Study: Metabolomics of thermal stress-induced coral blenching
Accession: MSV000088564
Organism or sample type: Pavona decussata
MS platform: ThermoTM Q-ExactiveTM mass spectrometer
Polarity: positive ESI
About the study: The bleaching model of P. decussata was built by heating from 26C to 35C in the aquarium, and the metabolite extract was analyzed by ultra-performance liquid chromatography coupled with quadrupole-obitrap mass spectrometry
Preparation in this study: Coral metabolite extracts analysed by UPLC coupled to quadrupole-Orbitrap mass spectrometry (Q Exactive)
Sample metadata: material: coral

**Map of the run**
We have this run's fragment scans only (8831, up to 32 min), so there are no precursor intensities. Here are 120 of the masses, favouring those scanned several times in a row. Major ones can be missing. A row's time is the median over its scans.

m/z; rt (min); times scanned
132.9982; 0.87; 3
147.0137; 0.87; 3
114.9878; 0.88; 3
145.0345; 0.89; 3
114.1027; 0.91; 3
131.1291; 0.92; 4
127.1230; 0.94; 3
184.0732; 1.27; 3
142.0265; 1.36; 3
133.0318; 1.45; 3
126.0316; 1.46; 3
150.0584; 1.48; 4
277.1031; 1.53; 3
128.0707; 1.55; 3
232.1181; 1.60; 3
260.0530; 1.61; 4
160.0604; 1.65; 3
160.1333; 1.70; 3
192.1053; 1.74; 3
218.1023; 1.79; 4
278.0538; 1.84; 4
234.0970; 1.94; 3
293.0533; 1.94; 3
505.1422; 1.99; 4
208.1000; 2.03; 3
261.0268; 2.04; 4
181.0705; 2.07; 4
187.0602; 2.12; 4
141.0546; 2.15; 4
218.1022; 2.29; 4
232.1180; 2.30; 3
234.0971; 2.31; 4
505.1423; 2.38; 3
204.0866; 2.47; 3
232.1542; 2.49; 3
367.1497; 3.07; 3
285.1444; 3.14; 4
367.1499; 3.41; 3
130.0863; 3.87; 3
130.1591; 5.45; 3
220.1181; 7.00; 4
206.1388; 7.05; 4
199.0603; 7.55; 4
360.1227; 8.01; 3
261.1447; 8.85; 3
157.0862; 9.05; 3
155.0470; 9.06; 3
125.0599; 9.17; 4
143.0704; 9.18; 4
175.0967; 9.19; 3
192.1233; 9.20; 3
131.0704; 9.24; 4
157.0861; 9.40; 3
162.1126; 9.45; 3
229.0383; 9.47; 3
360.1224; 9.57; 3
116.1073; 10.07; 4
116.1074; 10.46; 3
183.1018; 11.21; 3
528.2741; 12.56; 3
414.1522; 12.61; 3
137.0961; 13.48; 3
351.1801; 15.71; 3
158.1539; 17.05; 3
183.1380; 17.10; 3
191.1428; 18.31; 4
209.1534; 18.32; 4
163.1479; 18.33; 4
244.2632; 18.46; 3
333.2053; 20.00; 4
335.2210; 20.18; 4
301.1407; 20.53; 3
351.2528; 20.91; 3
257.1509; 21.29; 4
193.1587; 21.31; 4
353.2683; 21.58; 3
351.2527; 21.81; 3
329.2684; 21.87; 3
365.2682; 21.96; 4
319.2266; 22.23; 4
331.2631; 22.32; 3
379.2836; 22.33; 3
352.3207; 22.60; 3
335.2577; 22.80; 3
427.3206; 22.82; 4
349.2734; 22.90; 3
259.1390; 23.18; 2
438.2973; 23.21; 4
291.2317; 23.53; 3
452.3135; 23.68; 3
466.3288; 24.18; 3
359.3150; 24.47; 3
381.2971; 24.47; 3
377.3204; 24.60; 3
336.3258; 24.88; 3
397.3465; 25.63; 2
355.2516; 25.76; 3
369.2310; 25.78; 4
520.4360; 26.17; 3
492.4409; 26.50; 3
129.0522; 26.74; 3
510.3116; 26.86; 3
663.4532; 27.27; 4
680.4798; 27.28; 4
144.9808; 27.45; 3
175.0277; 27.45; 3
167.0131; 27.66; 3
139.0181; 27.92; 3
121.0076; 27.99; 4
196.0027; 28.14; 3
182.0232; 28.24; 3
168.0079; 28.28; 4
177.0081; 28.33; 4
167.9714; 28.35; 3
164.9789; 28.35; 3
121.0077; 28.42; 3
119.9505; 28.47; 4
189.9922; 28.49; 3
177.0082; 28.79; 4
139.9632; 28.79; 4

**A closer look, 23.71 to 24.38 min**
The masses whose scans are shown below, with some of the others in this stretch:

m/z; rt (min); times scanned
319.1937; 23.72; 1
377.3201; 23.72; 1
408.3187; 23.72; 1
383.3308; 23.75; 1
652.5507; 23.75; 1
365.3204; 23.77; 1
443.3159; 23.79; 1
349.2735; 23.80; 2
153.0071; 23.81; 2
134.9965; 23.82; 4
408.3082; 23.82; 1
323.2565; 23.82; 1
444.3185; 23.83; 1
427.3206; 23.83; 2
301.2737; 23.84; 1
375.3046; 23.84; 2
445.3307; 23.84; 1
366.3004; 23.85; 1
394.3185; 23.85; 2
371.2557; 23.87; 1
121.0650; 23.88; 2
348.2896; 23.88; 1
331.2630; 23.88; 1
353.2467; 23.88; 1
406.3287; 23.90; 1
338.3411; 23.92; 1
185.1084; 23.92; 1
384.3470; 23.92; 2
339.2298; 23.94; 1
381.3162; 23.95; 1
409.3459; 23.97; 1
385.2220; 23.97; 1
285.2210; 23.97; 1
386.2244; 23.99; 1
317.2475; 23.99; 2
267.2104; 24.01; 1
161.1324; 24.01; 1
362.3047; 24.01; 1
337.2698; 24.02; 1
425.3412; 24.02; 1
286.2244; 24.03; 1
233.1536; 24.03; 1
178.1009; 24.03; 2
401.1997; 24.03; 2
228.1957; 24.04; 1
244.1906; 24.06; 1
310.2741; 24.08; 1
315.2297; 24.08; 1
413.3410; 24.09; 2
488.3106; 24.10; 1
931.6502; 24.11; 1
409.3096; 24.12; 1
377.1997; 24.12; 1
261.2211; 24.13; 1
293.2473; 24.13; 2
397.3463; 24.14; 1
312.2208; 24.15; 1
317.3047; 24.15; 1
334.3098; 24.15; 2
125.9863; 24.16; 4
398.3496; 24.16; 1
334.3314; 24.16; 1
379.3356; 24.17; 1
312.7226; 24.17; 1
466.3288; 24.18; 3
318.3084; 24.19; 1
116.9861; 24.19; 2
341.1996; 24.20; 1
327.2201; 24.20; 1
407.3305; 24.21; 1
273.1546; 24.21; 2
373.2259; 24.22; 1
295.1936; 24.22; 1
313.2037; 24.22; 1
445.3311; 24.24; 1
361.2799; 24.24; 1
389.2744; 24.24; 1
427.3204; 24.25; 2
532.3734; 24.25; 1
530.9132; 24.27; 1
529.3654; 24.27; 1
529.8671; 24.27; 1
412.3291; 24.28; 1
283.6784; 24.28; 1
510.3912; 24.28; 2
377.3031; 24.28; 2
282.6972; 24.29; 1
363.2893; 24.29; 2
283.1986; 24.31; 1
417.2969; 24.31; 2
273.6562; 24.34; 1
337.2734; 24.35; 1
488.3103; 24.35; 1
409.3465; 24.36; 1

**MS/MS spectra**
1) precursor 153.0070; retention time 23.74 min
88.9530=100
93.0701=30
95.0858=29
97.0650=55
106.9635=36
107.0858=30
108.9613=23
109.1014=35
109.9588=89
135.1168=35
No annotation.

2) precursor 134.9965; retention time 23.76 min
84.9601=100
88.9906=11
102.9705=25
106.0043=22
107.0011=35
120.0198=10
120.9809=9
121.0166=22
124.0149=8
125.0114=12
Reads as metal adduct ion.

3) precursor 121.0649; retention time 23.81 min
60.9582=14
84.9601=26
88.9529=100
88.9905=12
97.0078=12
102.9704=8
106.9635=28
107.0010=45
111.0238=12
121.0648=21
Tentative composition C8H9O+. May be an in-source fragment. Some main peaks are unassigned, so the spectrum may be mixed.

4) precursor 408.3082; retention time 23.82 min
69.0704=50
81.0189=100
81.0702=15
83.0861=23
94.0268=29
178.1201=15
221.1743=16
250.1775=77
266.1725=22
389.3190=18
Fragments with one fitting formula: 83.0861 C6H11+, 81.0702 C6H9+, 69.0704 C5H9+.

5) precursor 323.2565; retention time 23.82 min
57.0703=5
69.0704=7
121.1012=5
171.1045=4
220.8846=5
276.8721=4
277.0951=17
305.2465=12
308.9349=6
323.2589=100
Mass differences fit H2O to 305.2465. Fragments with one fitting formula: 121.1012 C9H13+, 69.0704 C5H9+, 57.0703 C4H9+.

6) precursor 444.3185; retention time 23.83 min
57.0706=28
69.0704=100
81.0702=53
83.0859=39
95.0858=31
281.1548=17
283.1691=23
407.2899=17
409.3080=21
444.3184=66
The ion is C28H43O4+. The selected precursor is its M+1 isotope peak.

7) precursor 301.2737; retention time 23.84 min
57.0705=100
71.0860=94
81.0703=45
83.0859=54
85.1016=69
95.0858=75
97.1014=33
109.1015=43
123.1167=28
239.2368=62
C18H37O3+; most likely C18H36O3 as [M+H]+. No structure assigned.
Candidates for C18H36O3 [M+H]+, with the chance of each: 2-Hydroxyethyl palmitate, CCCCCCCCCCCCCCCC(=O)OCCO: 0.50 | 2-hydroxypropyl pentadecanoate, CCCCCCCCCCCCCCC(=O)OCC(C)O: 0.04 | something else: 0.46

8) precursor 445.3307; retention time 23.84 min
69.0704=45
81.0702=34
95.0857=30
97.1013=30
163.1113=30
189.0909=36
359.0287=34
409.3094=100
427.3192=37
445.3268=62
Mass differences fit 2 H2O to 409.3094. Fragments with one fitting formula: 97.1013 C7H13+, 95.0857 C7H11+, 81.0702 C6H9+, 69.0704 C5H9+.

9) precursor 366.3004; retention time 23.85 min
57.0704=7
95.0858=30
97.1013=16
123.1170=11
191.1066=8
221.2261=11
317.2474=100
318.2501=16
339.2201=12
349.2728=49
C22H40NO3+; most likely C22H36O3 as [M+NH4]+. No structure assigned.

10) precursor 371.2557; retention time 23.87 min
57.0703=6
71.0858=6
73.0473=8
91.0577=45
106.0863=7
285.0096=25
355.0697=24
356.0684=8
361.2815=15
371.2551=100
Comes out with scan 9, and together they fit one molecule, C22H36O3, as [M+NH4]+ there and [M+Na]+ here. That would make the ion C22H36NaO3+.

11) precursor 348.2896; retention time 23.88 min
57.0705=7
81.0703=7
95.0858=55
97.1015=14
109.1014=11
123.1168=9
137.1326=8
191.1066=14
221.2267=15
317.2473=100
The ion is C22H38NO2+.

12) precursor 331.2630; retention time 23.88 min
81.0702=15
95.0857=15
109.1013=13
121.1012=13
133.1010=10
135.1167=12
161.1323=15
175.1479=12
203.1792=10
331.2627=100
A weak lead: FA 22:4;O, C22H36O3, [M+H-H2O]+.

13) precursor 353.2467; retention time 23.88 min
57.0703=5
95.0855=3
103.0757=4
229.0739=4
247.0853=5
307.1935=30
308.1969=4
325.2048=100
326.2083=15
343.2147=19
The ion is C22H34NaO2+. This ion alone may not settle the call.

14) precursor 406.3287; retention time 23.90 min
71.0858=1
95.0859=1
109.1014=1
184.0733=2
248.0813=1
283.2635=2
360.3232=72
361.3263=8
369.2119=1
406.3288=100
C23H45NNaO3+; most likely C23H45NO3 as [M+Na]+. No structure assigned. This ion alone may not settle the call.

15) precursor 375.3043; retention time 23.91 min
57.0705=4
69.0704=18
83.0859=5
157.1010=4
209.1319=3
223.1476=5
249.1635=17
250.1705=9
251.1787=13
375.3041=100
The ion is C28H39+.

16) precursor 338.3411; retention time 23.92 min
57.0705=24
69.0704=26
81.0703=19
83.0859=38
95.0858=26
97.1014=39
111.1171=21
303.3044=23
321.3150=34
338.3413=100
The ion is C22H44NO+. Class: Fatty Acyls.

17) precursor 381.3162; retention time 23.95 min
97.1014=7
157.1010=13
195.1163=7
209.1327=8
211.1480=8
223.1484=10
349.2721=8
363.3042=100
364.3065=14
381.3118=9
The ion is C27H41O+.

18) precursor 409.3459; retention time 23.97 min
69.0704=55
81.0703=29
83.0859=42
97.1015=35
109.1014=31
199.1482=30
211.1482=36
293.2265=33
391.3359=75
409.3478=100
The ion is C29H45O+. Class: Steroids and steroid derivatives.

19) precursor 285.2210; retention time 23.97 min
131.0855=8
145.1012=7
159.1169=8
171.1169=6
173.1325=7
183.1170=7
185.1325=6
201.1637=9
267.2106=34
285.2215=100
The ion is C20H29O+.

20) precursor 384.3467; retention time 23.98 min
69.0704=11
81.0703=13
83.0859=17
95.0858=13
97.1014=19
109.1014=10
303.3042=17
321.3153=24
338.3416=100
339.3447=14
Comes out with scan 14, and the two masses fit one molecule, C23H45NO3, as [M+Na]+ there and [M+H]+ here. So this ion is probably C23H46NO3+.
Candidates for C23H45NO3 [M+H]+, with the chance of each: 23-amino-23-oxotricosanoic acid, NC(=O)CCCCCCCCCCCCCCCCCCCCCC(=O)O: 0.14 | something else: 0.86

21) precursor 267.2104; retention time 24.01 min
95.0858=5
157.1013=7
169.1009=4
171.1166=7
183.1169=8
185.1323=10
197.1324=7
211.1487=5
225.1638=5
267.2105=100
The ion is C20H27+.

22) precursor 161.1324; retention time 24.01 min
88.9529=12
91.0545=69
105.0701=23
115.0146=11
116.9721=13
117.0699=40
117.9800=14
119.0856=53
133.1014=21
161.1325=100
The ion is C12H17+.

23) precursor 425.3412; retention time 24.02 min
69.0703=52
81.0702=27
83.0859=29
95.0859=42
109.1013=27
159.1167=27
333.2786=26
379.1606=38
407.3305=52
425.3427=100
The ion is C29H45O2+.

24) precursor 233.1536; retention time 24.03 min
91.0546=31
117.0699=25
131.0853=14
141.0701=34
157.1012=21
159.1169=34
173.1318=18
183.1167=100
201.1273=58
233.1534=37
The ion is C15H21O2+.

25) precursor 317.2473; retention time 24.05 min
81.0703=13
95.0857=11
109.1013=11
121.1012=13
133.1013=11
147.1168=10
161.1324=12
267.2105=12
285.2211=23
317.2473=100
The ion is C21H33O2+.

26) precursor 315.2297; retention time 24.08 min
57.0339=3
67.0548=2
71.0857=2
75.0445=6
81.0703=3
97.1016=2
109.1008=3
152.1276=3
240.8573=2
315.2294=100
A weak lead: FA 18:3 methyl ester, C19H32O2, [M+Na]+. This ion alone may not settle the call.

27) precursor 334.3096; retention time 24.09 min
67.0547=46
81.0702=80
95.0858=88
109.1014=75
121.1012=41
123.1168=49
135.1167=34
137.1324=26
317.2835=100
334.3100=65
The ion is C22H40NO+. Class: Fatty Acyls.

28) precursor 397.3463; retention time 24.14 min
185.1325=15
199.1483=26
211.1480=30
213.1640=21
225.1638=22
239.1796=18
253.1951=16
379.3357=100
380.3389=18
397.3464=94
The ion is C28H45O+. Class: Steroids and steroid derivatives.

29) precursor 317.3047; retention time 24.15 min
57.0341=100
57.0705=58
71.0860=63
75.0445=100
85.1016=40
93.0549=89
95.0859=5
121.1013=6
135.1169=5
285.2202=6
Tentative: MG O-16:0 (C19H40O3, [M+H]+). Class: ether monoacylglycerol.

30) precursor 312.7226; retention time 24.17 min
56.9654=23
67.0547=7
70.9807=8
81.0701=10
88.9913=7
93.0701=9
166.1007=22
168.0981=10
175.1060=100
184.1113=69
Fragments with one fitting formula: 93.0701 C7H9+, 81.0701 C6H9+, 67.0547 C5H7+.

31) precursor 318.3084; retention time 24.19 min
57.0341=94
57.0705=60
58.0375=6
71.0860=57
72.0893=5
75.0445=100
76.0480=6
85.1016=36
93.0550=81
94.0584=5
A weak lead: MG O-16:0, C19H40O3, [M+H]+. The selected precursor is its M+1 isotope peak.

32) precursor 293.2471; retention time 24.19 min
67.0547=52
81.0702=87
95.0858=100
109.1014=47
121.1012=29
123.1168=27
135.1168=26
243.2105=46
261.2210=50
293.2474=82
Comes out with scan 26, and the two masses fit one molecule, C19H32O2, as [M+Na]+ there and [M+H]+ here. A weak lead: FA 18:3 methyl ester, C19H32O2, [M+H]+.

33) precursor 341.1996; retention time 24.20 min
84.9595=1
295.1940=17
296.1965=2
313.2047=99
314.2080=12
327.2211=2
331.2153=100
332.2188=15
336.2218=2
Mass differences fit CO to 313.2047, CH2O2 to 295.1940.

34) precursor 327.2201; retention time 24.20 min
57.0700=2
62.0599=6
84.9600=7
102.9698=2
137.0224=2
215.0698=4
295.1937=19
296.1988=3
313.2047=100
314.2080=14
Mass differences fit CH4O to 295.1937. Fragments with one fitting formula: 62.0599 C2H8NO+.

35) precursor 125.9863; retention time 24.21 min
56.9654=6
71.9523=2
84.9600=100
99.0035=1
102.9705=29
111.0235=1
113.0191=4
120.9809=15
Reads as calcium adduct ion (CaC3H4NO2+).

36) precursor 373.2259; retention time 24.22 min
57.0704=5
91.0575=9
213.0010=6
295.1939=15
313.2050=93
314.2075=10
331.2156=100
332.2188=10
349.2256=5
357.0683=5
Ranked ion formulas (unconfirmed): C17H33N4O3S+ 0.23. Mass differences fit C2H2O to 331.2156, C2H4O2 to 313.2050. Fragments with one fitting formula: 57.0704 C4H9+.

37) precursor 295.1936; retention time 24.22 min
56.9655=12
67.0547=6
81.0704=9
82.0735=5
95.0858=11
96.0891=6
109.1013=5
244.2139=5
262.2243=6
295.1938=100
Fragments with one fitting formula: 109.1013 C8H13+, 95.0858 C7H11+, 81.0704 C6H9+, 67.0547 C5H7+.

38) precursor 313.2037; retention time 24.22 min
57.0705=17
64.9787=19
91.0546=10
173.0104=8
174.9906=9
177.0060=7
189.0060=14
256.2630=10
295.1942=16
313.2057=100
Ranked ion formulas (unconfirmed): C16H30N2O2P+ 0.84. Top candidate: [M+H]+ of C16H29N2O2P. Mass differences fit H2O to 295.1942. Fragments with one fitting formula: 91.0546 C7H7+, 57.0705 C4H9+.

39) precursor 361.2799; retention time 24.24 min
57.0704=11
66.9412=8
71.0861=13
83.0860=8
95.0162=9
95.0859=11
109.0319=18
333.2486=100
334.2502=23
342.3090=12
Mass differences fit C2H4 to 333.2486. Fragments with one fitting formula: 95.0859 C7H11+, 83.0860 C6H11+, 71.0861 C5H11+, 57.0704 C4H9+.

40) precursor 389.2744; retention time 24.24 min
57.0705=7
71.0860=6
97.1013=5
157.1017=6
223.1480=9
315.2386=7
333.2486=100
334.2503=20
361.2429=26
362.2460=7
Mass differences fit C2H4 to 361.2429. Fragments with one fitting formula: 157.1017 C12H13+, 97.1013 C7H13+, 71.0860 C5H11+, 57.0705 C4H9+.

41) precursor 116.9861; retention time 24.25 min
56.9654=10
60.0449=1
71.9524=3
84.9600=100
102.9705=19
Reads as inorganic or metal-containing ion.

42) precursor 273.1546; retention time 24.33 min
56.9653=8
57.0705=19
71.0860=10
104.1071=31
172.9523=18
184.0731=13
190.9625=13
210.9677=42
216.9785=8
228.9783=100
Fragments with one fitting formula: 104.1071 C5H14NO+, 71.0860 C5H11+, 57.0705 C4H9+.

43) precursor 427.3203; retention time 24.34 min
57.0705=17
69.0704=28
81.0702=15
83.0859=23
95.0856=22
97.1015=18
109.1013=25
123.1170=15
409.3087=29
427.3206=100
Fragments with one fitting formula: 109.1013 C8H13+, 97.1015 C7H13+, 95.0856 C7H11+, 83.0859 C6H11+, 69.0704 C5H9+.

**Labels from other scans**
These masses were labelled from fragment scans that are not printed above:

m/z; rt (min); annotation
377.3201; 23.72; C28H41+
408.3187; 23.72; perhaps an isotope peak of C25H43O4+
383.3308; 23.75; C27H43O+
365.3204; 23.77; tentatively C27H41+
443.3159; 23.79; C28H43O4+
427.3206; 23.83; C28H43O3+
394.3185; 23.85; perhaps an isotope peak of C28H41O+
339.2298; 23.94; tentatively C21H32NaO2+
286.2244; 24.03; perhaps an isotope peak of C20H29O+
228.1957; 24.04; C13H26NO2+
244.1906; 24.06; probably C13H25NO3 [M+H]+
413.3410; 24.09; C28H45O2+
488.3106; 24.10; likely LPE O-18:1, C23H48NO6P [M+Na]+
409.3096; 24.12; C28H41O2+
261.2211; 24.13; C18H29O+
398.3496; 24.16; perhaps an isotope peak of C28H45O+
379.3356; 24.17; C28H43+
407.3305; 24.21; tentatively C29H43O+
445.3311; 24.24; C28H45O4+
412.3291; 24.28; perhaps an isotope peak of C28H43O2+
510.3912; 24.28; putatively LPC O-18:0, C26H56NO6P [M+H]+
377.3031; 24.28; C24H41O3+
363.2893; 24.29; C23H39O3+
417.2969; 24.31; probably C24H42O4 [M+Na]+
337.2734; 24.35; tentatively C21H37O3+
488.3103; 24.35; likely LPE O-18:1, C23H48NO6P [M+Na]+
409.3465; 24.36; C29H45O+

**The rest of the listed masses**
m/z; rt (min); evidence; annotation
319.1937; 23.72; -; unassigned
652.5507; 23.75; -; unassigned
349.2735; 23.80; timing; probably [M+H]+ of the molecule that gives 366.3004 (C22H36O3)
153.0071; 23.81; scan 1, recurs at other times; unassigned (perhaps background, or a peak's tail)
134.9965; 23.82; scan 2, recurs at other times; probably a metal adduct ion (perhaps background, or a peak's tail)
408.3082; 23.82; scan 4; unassigned
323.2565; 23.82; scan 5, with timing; probably [M+Na]+ of the molecule that gives 301.2737 (C18H36O3)
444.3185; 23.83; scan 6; perhaps an isotope peak of C28H43O4+
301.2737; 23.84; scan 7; probably C18H36O3 [M+H]+
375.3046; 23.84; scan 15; C28H39+
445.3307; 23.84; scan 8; unassigned
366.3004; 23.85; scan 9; probably C22H36O3 [M+NH4]+
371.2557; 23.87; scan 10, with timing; probably [M+Na]+ of the molecule that gives 366.3004 (C22H36O3)
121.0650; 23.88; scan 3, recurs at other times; tentatively C8H9O+ (the spectrum may be mixed) (perhaps background, or a peak's tail)
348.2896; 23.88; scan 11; C22H38NO2+
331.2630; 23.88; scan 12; tentatively FA 22:4;O, C22H36O3 [M+H-H2O]+
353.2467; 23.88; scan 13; probably C22H34NaO2+
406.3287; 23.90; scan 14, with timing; probably [M+Na]+ of the molecule that gives 384.3470 (C23H45NO3)
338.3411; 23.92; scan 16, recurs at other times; C22H44NO+ (perhaps background, or a peak's tail)
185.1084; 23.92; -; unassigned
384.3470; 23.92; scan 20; probably C23H45NO3 [M+H]+
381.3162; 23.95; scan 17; C27H41O+
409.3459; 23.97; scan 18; C29H45O+
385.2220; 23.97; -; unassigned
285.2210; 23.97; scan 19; C20H29O+
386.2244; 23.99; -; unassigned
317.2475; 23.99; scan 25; C21H33O2+
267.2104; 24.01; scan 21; C20H27+
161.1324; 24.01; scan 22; C12H17+
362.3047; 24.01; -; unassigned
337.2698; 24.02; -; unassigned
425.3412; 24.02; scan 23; C29H45O2+
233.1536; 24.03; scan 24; C15H21O2+
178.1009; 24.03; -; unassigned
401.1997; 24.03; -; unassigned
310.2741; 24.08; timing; probably [M+NH4]+ of the molecule that gives 293.2473 (tentatively FA 18:3 methyl ester)
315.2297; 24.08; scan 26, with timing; probably [M+Na]+ of the molecule that gives 293.2473 (tentatively FA 18:3 methyl ester)
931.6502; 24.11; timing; probably [2M+H]+ of the molecule that gives 488.3106 (likely LPE O-18:1)
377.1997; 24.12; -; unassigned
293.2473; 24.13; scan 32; tentatively FA 18:3 methyl ester, C19H32O2 [M+H]+
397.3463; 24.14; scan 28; C28H45O+
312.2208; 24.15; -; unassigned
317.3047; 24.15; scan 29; tentatively MG O-16:0 or an isomer, C19H40O3 [M+H]+
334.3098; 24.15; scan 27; C22H40NO+
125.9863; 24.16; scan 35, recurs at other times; probably a calcium adduct ion (perhaps background, or a peak's tail)
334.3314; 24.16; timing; probably [M+NH4]+ of the molecule that gives 317.3047 (tentatively MG O-16:0 or an isomer)
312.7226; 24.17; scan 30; unassigned
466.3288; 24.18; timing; probably [M+H]+ of the molecule that gives 488.3106 (likely LPE O-18:1)
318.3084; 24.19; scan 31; perhaps an isotope peak of C19H41O3+
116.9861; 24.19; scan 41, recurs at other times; probably an inorganic or metal-containing ion (perhaps background, or a peak's tail)
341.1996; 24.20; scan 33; unassigned
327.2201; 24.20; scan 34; unassigned
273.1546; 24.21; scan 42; unassigned
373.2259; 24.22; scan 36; unassigned
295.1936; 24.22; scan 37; unassigned
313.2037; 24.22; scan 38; unassigned
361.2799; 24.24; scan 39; unassigned
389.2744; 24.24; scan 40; unassigned
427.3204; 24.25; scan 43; unassigned
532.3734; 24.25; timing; probably [M+Na]+ of the molecule that gives 510.3912 (putatively LPC O-18:0)
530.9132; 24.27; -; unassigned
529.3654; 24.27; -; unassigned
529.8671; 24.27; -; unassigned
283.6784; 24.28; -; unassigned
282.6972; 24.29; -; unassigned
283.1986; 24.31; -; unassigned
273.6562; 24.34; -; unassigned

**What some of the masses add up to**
- At 23.84 min, 2 masses probably come from one molecule, C18H36O3: 301.2737 [M+H]+ and 323.2565 [M+Na]+.
- At 23.85 min, 3 masses probably come from one molecule, C22H36O3: 366.3004 [M+NH4]+, 349.2735 [M+H]+ and 371.2557 [M+Na]+.
- At 23.92 min, 2 masses probably come from one molecule, C23H45NO3: 384.3470 [M+H]+ and 406.3287 [M+Na]+.
- At 24.10 min, 3 masses probably come from one molecule, likely LPE O-18:1 (C23H48NO6P): 488.3106 [M+Na]+, 466.3288 [M+H]+ and 931.6502 [2M+H]+.
- At 24.13 min, 3 masses probably come from one molecule, tentatively FA 18:3 methyl ester (C19H32O2): 293.2473 [M+H]+, 315.2297 [M+Na]+ and 310.2741 [M+NH4]+.
- At 24.15 min, 2 masses probably come from one molecule, tentatively MG O-16:0 or an isomer (C19H40O3): 317.3047 [M+H]+ and 334.3314 [M+NH4]+.
- At 24.28 min, 2 masses probably come from one molecule, putatively LPC O-18:0 (C26H56NO6P): 510.3912 [M+H]+ and 532.3734 [M+Na]+.